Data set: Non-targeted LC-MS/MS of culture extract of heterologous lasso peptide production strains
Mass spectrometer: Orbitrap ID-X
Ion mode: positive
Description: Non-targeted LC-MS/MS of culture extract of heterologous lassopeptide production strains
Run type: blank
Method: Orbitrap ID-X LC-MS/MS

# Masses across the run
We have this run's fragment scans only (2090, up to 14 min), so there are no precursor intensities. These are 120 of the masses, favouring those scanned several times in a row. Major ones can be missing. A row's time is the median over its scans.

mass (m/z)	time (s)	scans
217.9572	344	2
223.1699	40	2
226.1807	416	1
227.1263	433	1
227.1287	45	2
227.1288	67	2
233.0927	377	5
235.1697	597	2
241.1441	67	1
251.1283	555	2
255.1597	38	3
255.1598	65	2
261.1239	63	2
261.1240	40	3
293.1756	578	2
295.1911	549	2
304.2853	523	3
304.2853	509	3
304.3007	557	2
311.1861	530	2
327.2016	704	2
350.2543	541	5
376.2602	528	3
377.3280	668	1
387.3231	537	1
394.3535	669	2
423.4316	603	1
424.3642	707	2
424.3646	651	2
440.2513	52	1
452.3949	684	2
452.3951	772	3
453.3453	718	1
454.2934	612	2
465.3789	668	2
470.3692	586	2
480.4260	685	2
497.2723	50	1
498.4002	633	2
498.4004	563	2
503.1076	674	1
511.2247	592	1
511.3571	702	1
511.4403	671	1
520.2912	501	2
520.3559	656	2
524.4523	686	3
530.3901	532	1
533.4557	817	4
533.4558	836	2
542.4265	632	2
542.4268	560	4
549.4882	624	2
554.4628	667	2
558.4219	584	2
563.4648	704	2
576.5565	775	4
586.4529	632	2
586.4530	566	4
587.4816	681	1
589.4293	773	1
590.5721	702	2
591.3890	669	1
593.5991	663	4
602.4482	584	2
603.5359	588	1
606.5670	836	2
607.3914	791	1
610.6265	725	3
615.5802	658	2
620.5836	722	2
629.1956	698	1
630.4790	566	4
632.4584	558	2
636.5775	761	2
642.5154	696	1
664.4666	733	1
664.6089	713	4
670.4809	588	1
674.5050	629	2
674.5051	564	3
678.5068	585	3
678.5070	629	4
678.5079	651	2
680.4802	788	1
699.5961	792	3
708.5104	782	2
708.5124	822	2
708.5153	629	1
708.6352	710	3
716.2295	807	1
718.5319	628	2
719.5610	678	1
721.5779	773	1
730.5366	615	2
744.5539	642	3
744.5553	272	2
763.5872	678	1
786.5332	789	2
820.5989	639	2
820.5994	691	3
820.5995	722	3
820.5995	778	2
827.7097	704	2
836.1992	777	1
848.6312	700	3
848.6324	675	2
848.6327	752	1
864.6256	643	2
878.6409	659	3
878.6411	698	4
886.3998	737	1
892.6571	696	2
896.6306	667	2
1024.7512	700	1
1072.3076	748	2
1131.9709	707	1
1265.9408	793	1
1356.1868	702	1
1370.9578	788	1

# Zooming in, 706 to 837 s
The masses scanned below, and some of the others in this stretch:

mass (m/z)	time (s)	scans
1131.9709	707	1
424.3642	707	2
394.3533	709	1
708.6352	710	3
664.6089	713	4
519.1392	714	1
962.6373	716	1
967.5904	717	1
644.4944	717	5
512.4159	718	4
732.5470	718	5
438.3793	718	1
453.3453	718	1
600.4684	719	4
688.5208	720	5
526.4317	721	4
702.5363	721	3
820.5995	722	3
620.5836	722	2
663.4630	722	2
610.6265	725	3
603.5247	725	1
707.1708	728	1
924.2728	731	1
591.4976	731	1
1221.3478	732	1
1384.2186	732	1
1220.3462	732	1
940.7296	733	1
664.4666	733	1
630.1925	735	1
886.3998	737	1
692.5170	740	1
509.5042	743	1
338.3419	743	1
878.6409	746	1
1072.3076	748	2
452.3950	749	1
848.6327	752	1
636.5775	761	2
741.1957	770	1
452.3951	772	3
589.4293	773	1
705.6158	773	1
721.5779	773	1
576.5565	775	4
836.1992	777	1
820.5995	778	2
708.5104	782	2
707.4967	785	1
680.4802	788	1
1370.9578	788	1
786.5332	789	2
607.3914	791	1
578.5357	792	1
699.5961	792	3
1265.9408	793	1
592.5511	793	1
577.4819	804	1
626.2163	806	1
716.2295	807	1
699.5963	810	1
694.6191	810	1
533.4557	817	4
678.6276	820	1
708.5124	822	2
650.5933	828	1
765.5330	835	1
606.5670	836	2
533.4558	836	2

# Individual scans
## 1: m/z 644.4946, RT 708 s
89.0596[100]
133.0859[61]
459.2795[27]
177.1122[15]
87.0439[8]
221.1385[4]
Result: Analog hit: Polidocanol | CCCCCCCCCCCCOCCOCCOCCOCCOCCOCCOCCOCCOCCO | [M+NH4]+ | delta +44.0262 | +C2H4O. Formula C32H66O11, [M+NH4]+. The scaffold is a hypothesis.
Peaks: m/z 459.2795 C20H43O11+ | m/z 221.1385 C10H21O5+ | m/z 89.0596 C4H9O2+ | m/z 87.0439 C4H7O2+

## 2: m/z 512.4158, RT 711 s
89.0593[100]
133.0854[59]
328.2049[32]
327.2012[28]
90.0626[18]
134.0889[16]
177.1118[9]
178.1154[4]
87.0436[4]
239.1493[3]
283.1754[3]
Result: Likely formula C26H54O8 ([M+NH4]+, ion C26H58NO8+). (p = 0.93). Class: Organooxygen compounds.
Peaks: m/z 327.2012 C14H31O8+ | m/z 89.0593 C4H9O2+

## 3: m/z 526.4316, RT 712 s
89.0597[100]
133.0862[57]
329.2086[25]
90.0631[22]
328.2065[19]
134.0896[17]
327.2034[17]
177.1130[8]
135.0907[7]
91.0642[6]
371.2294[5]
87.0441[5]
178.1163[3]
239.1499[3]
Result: Likely formula C27H56O8 ([M+NH4]+, ion C27H60NO8+). (p = 0.91).
Peaks: m/z 87.0441 C4H7O2+
Structure candidates for C27H56O8 [M+NH4]+, most likely first: CCCCCCCCCCCCCOCCOCCOCCOCCOCCOCCOCCO: 18% | CCCCCCCCCCCC(C)OCCOCCOCCOCCOCCOCCOCCO (in silico): 6% | not listed: 76%

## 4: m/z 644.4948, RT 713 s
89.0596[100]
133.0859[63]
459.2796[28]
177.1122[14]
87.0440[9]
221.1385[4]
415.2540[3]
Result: Level 3: related to the [M+NH4]+ ion of Polidocanol, CCCCCCCCCCCCOCCOCCOCCOCCOCCOCCOCCOCCOCCO, with +C2H4O (+44.0262 Da). Likely C32H66O11, observed as [M+NH4]+. The scaffold is a hypothesis.
Peaks: m/z 459.2796 C20H43O11+ | m/z 415.2540 C18H39O10+ | m/z 221.1385 C10H21O5+ | m/z 89.0596 C4H9O2+ | m/z 87.0440 C4H7O2+

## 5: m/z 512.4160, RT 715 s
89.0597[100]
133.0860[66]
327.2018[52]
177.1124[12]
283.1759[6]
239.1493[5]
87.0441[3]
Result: Likely formula C26H54O8 ([M+NH4]+, ion C26H58NO8+). (p = 0.96). Class: Organooxygen compounds.
Peaks: m/z 327.2018 C14H31O8+ | m/z 283.1759 C12H27O7+ | m/z 239.1493 C10H23O6+ | m/z 89.0597 C4H9O2+

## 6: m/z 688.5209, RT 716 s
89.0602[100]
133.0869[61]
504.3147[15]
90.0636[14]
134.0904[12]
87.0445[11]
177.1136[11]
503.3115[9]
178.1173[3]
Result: Best ion formula, uncertain: C34H74NO12+. This scan alone may not settle the call. (p = 0.73).
Peaks: m/z 89.0602 C4H9O2+ | m/z 87.0445 C4H7O2+
Structure candidates for C34H70O12 [M+NH4]+, most likely first: CCCCCCCCCCCCOCCOCCOCCOCCOCCOCCOCCOCCOCCOCCOCCO: 19% | not listed: 81%

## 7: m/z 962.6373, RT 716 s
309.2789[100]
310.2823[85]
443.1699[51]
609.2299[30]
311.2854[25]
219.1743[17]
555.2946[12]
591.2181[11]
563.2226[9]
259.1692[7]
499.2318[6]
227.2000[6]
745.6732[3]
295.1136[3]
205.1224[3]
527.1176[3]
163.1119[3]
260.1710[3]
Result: [M+NH4]+ of C57H84O11; best candidate, uncertain: CC(C)(C)c1cc(CCC(=O)OCC(COC=O)(COC(=O)CCc2cc(C(C)(C)C)c(O)c(C(C)(C)C)c2)COC(=O)CCc2cc(C(C)(C)C)c(O)c(C(C)(C)C)c2)cc(C(C)(C)C)c1O. This scan alone may not settle the call. (p = 0.55).
Peaks: m/z 609.2299 C33H37O11+ | m/z 555.2946 C32H43O8+ | m/z 499.2318 C28H35O8+ | m/z 443.1699 C24H27O8+ | m/z 309.2789 C20H37O2+ | m/z 259.1692 C17H23O2+ | m/z 227.2000 C14H27O2+ | m/z 219.1743 C15H23O+
Structure candidates for C57H84O11 [M+NH4]+, most likely first: CC(C)(C)c1cc(CCC(=O)OCC(COC=O)(COC(=O)CCc2cc(C(C)(C)C)c(O)c(C(C)(C)C)c2)COC(=O)CCc2cc(C(C)(C)C)c(O)c(C(C)(C)C)c2)cc(C(C)(C)C)c1O: 55% | not listed: 45%

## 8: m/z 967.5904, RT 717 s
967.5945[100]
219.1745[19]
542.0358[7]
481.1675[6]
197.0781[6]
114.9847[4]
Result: Comes out with scan 7, and together they fit one molecule, C57H84O11, as [M+NH4]+ there and [M+Na]+ here. [M+Na]+ of C57H84O11; best candidate, uncertain: CC(C)(C)c1cc(CCC(=O)OCC(COC=O)(COC(=O)CCc2cc(C(C)(C)C)c(O)c(C(C)(C)C)c2)COC(=O)CCc2cc(C(C)(C)C)c(O)c(C(C)(C)C)c2)cc(C(C)(C)C)c1O. Another ion of the same compound would help confirm this. (p = 0.55).
Peaks: m/z 967.5945 precursor | m/z 219.1745 C15H23O+ | m/z 197.0781 C8H14NaO4+

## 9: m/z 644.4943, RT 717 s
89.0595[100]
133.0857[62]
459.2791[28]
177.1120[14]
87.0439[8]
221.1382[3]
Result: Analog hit: Polidocanol | CCCCCCCCCCCCOCCOCCOCCOCCOCCOCCOCCOCCOCCO | [M+NH4]+ | delta +44.0262 | +C2H4O. Ion C32H70NO11+, neutral C32H66O11. The link is tentative.
Peaks: m/z 459.2791 C20H43O11+ | m/z 221.1382 C10H21O5+ | m/z 89.0595 C4H9O2+ | m/z 87.0439 C4H7O2+

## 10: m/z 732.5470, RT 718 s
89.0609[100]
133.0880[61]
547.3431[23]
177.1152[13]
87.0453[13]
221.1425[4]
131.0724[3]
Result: Best ion formula, uncertain: C36H78NO13+. This scan alone may not settle the call.

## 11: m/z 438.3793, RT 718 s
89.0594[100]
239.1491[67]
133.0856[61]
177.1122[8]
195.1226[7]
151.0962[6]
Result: Likely formula C23H48O6 ([M+NH4]+, ion C23H52NO6+). (p = 0.89).
Peaks: m/z 239.1491 C10H23O6+ | m/z 195.1226 C8H19O5+ | m/z 151.0962 C6H15O4+
Structure candidates for C23H48O6 [M+NH4]+, most likely first: 2-[2-[2-[2-(2-tridecoxyethoxy)ethoxy]ethoxy]ethoxy]ethanol, CCCCCCCCCCCCCOCCOCCOCCOCCOCCO: 20% | CCCCCCCCCCCC(C)OCCOCCOCCOCCOCCO (in silico): 11% | not listed: 69%

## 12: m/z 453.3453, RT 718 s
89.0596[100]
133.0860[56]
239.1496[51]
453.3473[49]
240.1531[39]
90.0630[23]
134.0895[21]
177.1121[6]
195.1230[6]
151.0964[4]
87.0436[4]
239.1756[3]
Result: By mass alone: 89.0596 C4H9O2+. Commonly read as 89.0596 (polyethylene glycol unit), though other structures fit.

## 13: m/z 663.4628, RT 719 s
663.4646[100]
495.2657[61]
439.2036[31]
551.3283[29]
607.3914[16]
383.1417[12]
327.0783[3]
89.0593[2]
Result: Best ion formula, uncertain: C33H68NaO11+. Another ion of the same compound would help confirm this. Some main peaks are unassigned, so the spectrum may be mixed.

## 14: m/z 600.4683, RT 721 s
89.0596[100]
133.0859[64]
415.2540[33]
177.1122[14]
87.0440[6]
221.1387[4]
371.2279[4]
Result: Likely Polidocanol, CCCCCCCCCCCCOCCOCCOCCOCCOCCOCCOCCOCCOCCO or a close isomer (C30H62O10, [M+NH4]+). (p = 0.86). Class: Organooxygen compounds.
Peaks: m/z 415.2540 C18H39O10+ | m/z 89.0596 C4H9O2+ | m/z 87.0440 C4H7O2+

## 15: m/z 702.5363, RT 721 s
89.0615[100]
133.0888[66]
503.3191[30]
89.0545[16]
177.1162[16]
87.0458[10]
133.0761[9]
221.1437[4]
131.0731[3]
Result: Best ion formula, uncertain: C35H76NO12+. Some main peaks are unassigned, so the spectrum may be mixed.

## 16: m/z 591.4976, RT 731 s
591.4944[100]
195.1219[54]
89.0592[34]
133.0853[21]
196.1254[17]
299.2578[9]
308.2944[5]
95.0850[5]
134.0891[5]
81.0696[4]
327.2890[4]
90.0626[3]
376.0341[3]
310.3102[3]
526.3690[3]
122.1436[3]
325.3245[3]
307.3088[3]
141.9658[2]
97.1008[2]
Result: By mass alone: 95.0850 C7H11+, 89.0592 C4H9O2+, 81.0696 C6H9+. Commonly read as 89.0592 (polyethylene glycol unit), though other structures fit.

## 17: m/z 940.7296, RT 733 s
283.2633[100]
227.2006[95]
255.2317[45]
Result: Tentatively CCCCCCCCCCCCCCCC(=O)OCCOCCOCCOCCOCCOCCOCCOCCOCCOCCOCCOC(=O)CCCCCCCCCCC or a related isomer (C50H98O14, [M+NH4]+). (p = 0.63). Class: Glycerolipids.
Peaks: m/z 283.2633 C18H35O2+ | m/z 255.2317 C16H31O2+ | m/z 227.2006 C14H27O2+

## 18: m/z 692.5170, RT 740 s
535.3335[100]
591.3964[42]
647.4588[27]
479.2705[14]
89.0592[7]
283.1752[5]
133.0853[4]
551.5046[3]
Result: Losses from the precursor: C2H7N to 647.4588. By mass alone: 89.0592 C4H9O2+.

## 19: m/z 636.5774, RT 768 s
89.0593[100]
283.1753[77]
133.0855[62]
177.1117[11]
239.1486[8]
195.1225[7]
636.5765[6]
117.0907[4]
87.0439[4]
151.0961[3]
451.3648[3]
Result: Best ion formula, uncertain: C36H78NO7+. (p = 0.68).
Peaks: m/z 636.5765 precursor | m/z 283.1753 C12H27O7+ | m/z 239.1486 C10H23O6+ | m/z 195.1225 C8H19O5+
Structure candidates for C36H74O7 [M+NH4]+, most likely first: CCCCCCCCCCCCOCCOCCOCCOCCOCCOCCOCCCCCCCCCCCC: 9% | CCCCCCCCCCCCCCCCCCCCCCCCOCCOCCOCCOCCOCCOCCO (in silico): 8% | not listed: 83%

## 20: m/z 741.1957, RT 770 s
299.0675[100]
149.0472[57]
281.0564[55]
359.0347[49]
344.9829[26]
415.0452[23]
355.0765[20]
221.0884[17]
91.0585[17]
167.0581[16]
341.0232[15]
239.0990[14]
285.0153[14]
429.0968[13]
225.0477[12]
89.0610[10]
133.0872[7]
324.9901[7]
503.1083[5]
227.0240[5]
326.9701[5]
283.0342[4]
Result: Likely siloxane background ion. (p = 0.95)

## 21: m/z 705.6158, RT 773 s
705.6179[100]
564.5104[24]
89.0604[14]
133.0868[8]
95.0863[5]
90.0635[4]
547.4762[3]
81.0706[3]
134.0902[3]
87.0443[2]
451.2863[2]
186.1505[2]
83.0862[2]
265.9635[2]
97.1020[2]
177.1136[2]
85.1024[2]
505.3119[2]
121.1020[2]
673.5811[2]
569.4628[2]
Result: By mass alone: 121.1020 C9H13+, 97.1020 C7H13+, 95.0863 C7H11+, 89.0604 C4H9O2+, 87.0443 C4H7O2+, 83.0862 C6H11+, 81.0706 C6H9+. Commonly read as 89.0604 (polyethylene glycol unit), though other structures fit.

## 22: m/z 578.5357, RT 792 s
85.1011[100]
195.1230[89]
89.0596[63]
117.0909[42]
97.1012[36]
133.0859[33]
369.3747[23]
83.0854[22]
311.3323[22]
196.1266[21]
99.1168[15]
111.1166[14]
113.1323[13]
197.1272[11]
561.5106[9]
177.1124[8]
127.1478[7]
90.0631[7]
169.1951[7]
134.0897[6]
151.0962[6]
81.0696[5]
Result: Best ion formula, uncertain: C33H72NO6+. (p = 0.58).
Peaks: m/z 561.5106 C33H69O6+ (loss of NH3) | m/z 311.3323 C21H43O+ | m/z 195.1230 C8H19O5+ | m/z 169.1951 C12H25+ | m/z 151.0962 C6H15O4+ | m/z 127.1478 C9H19+ | m/z 117.0909 C6H13O2+ | m/z 113.1323 C8H17+ | m/z 111.1166 C8H15+ | m/z 99.1168 C7H15+ | m/z 97.1012 C7H13+ | m/z 85.1011 C6H13+ | m/z 83.0854 C6H11+ | m/z 81.0696 C6H9+
Structure candidates for C33H68O6 [M+NH4]+, most likely first: CCCCCCCCCCCCCCCCCCOCCOCCOCCOCCOCCOCCCCC: 14% | CCCCCCCCCCCCCCCOCCOCCOCCOCCOCCOCCCCCCCC: 4% | CCCCCCCCCCCCCOCCOCCOCCOCCOCCOCCCCCCCCCC: 3% | not listed: 79%

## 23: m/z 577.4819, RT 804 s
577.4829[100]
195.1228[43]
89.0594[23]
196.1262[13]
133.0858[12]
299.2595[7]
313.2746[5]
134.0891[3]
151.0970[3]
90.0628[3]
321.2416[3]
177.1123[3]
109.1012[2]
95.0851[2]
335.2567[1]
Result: Best ion formula, uncertain: C34H66NaO5+.
Peaks: m/z 577.4829 precursor | m/z 321.2416 C18H34NaO3+ | m/z 313.2746 C19H37O3+ | m/z 299.2595 C18H35O3+ | m/z 195.1228 C8H19O5+ | m/z 151.0970 C6H15O4+ | m/z 109.1012 C8H13+

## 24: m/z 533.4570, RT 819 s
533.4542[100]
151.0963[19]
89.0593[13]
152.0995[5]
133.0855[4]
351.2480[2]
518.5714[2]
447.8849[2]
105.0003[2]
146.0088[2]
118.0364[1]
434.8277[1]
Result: Best ion formula, uncertain: C32H62NaO4+. (p = 0.51).
Peaks: m/z 533.4542 precursor | m/z 151.0963 C6H15O4+

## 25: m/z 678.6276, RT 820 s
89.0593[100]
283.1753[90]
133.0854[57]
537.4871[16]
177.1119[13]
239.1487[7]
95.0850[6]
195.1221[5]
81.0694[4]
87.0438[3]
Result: By mass alone: 95.0850 C7H11+, 89.0593 C4H9O2+. Commonly read as 89.0593 (polyethylene glycol unit), though other structures fit.

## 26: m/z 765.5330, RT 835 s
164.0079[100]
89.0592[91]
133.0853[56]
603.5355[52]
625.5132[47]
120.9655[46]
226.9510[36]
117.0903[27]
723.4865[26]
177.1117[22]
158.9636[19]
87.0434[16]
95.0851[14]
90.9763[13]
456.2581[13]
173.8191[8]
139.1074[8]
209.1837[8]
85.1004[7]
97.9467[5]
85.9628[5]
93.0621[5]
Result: Likely formula C38H78O13 ([M+Na]+, ion C38H78NaO13+). (p = 0.74). Class: Organooxygen compounds. Another ion of the same compound would help confirm this.
Peaks: m/z 723.4865 C35H72NaO13+ (loss of C3H6) | m/z 117.0903 C6H13O2+ | m/z 95.0851 C7H11+ | m/z 89.0592 C4H9O2+ | m/z 87.0434 C4H7O2+ | m/z 85.1004 C6H13+

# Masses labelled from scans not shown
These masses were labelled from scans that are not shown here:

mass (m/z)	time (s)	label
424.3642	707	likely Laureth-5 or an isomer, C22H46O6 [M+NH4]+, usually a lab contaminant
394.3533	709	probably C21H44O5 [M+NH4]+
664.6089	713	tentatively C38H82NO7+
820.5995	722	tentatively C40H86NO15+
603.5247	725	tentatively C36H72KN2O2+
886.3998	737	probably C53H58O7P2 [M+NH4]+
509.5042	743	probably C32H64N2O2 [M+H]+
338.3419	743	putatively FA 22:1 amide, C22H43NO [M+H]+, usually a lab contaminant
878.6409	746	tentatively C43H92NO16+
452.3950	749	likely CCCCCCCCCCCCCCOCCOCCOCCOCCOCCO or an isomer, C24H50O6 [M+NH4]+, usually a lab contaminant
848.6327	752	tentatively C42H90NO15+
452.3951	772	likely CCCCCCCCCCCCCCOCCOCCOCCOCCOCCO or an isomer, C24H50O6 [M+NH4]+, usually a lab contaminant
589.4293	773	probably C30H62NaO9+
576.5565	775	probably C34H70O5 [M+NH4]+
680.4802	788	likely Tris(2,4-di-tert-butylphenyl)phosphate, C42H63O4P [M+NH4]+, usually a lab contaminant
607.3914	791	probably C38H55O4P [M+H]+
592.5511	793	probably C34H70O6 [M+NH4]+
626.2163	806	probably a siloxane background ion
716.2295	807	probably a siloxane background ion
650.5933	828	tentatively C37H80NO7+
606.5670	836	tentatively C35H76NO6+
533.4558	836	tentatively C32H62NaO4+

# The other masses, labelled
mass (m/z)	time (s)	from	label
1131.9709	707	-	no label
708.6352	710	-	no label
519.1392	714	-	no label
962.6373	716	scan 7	tentatively CC(C)(C)c1cc(CCC(=O)OCC(COC=O)(COC(=O)CCc2cc(C(C)(C)C)c(O)c(C(C)(C)C)c2)COC(=O)CCc2cc(C(C)(C)C)c(O)c(C(C)(C)C)c2)cc(C(C)(C)C)c1O, C57H84O11 [M+NH4]+, usually a lab contaminant
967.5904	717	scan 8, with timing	probably [M+Na]+ of the molecule that gives 962.6373 (C57H84O11), usually a lab contaminant
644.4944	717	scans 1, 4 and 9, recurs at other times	probably C32H66O11 [M+NH4]+ (perhaps background, or a peak's tail)
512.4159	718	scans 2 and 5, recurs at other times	probably C26H54O8 [M+NH4]+ (perhaps background, or a peak's tail)
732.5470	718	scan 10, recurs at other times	tentatively C36H78NO13+ (perhaps background, or a peak's tail)
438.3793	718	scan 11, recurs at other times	probably C23H48O6 [M+NH4]+ (perhaps background, or a peak's tail)
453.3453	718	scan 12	no label
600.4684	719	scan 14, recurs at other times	likely Polidocanol or an isomer, C30H62O10 [M+NH4]+, usually a lab contaminant (perhaps background, or a peak's tail)
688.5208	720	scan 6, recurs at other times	tentatively C34H74NO12+ (perhaps background, or a peak's tail)
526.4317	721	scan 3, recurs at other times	probably C27H56O8 [M+NH4]+ (perhaps background, or a peak's tail)
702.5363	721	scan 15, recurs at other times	tentatively C35H76NO12+ (the spectrum may be mixed) (perhaps background, or a peak's tail)
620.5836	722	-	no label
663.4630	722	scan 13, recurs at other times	tentatively C33H68NaO11+ (the spectrum may be mixed) (perhaps background, or a peak's tail)
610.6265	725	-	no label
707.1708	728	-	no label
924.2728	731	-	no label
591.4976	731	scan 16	no label
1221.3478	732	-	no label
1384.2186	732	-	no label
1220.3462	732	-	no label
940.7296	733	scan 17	tentatively CCCCCCCCCCCCCCCC(=O)OCCOCCOCCOCCOCCOCCOCCOCCOCCOCCOCCOC(=O)CCCCCCCCCCC or an isomer, C50H98O14 [M+NH4]+, usually a lab contaminant
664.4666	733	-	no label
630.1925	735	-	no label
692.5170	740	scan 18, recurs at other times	no label (perhaps background, or a peak's tail)
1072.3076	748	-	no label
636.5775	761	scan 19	tentatively C36H78NO7+
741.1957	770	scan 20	probably a siloxane background ion
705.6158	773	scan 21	no label
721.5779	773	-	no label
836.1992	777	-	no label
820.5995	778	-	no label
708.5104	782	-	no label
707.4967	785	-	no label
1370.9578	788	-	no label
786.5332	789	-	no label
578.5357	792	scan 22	tentatively C33H72NO6+
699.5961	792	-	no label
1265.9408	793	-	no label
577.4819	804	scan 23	tentatively C34H66NaO5+
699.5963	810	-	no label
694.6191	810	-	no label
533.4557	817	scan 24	tentatively C32H62NaO4+
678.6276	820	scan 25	no label
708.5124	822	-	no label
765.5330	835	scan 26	probably C38H78O13 [M+Na]+

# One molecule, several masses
- At 716 s, 2 masses probably come from one molecule, tentatively CC(C)(C)c1cc(CCC(=O)OCC(COC=O)(COC(=O)CCc2cc(C(C)(C)C)c(O)c(C(C)(C)C)c2)COC(=O)CCc2cc(C(C)(C)C)c(O)c(C(C)(C)C)c2)cc(C(C)(C)C)c1O (C57H84O11), usually a lab contaminant: 962.6373 [M+NH4]+ and 967.5904 [M+Na]+.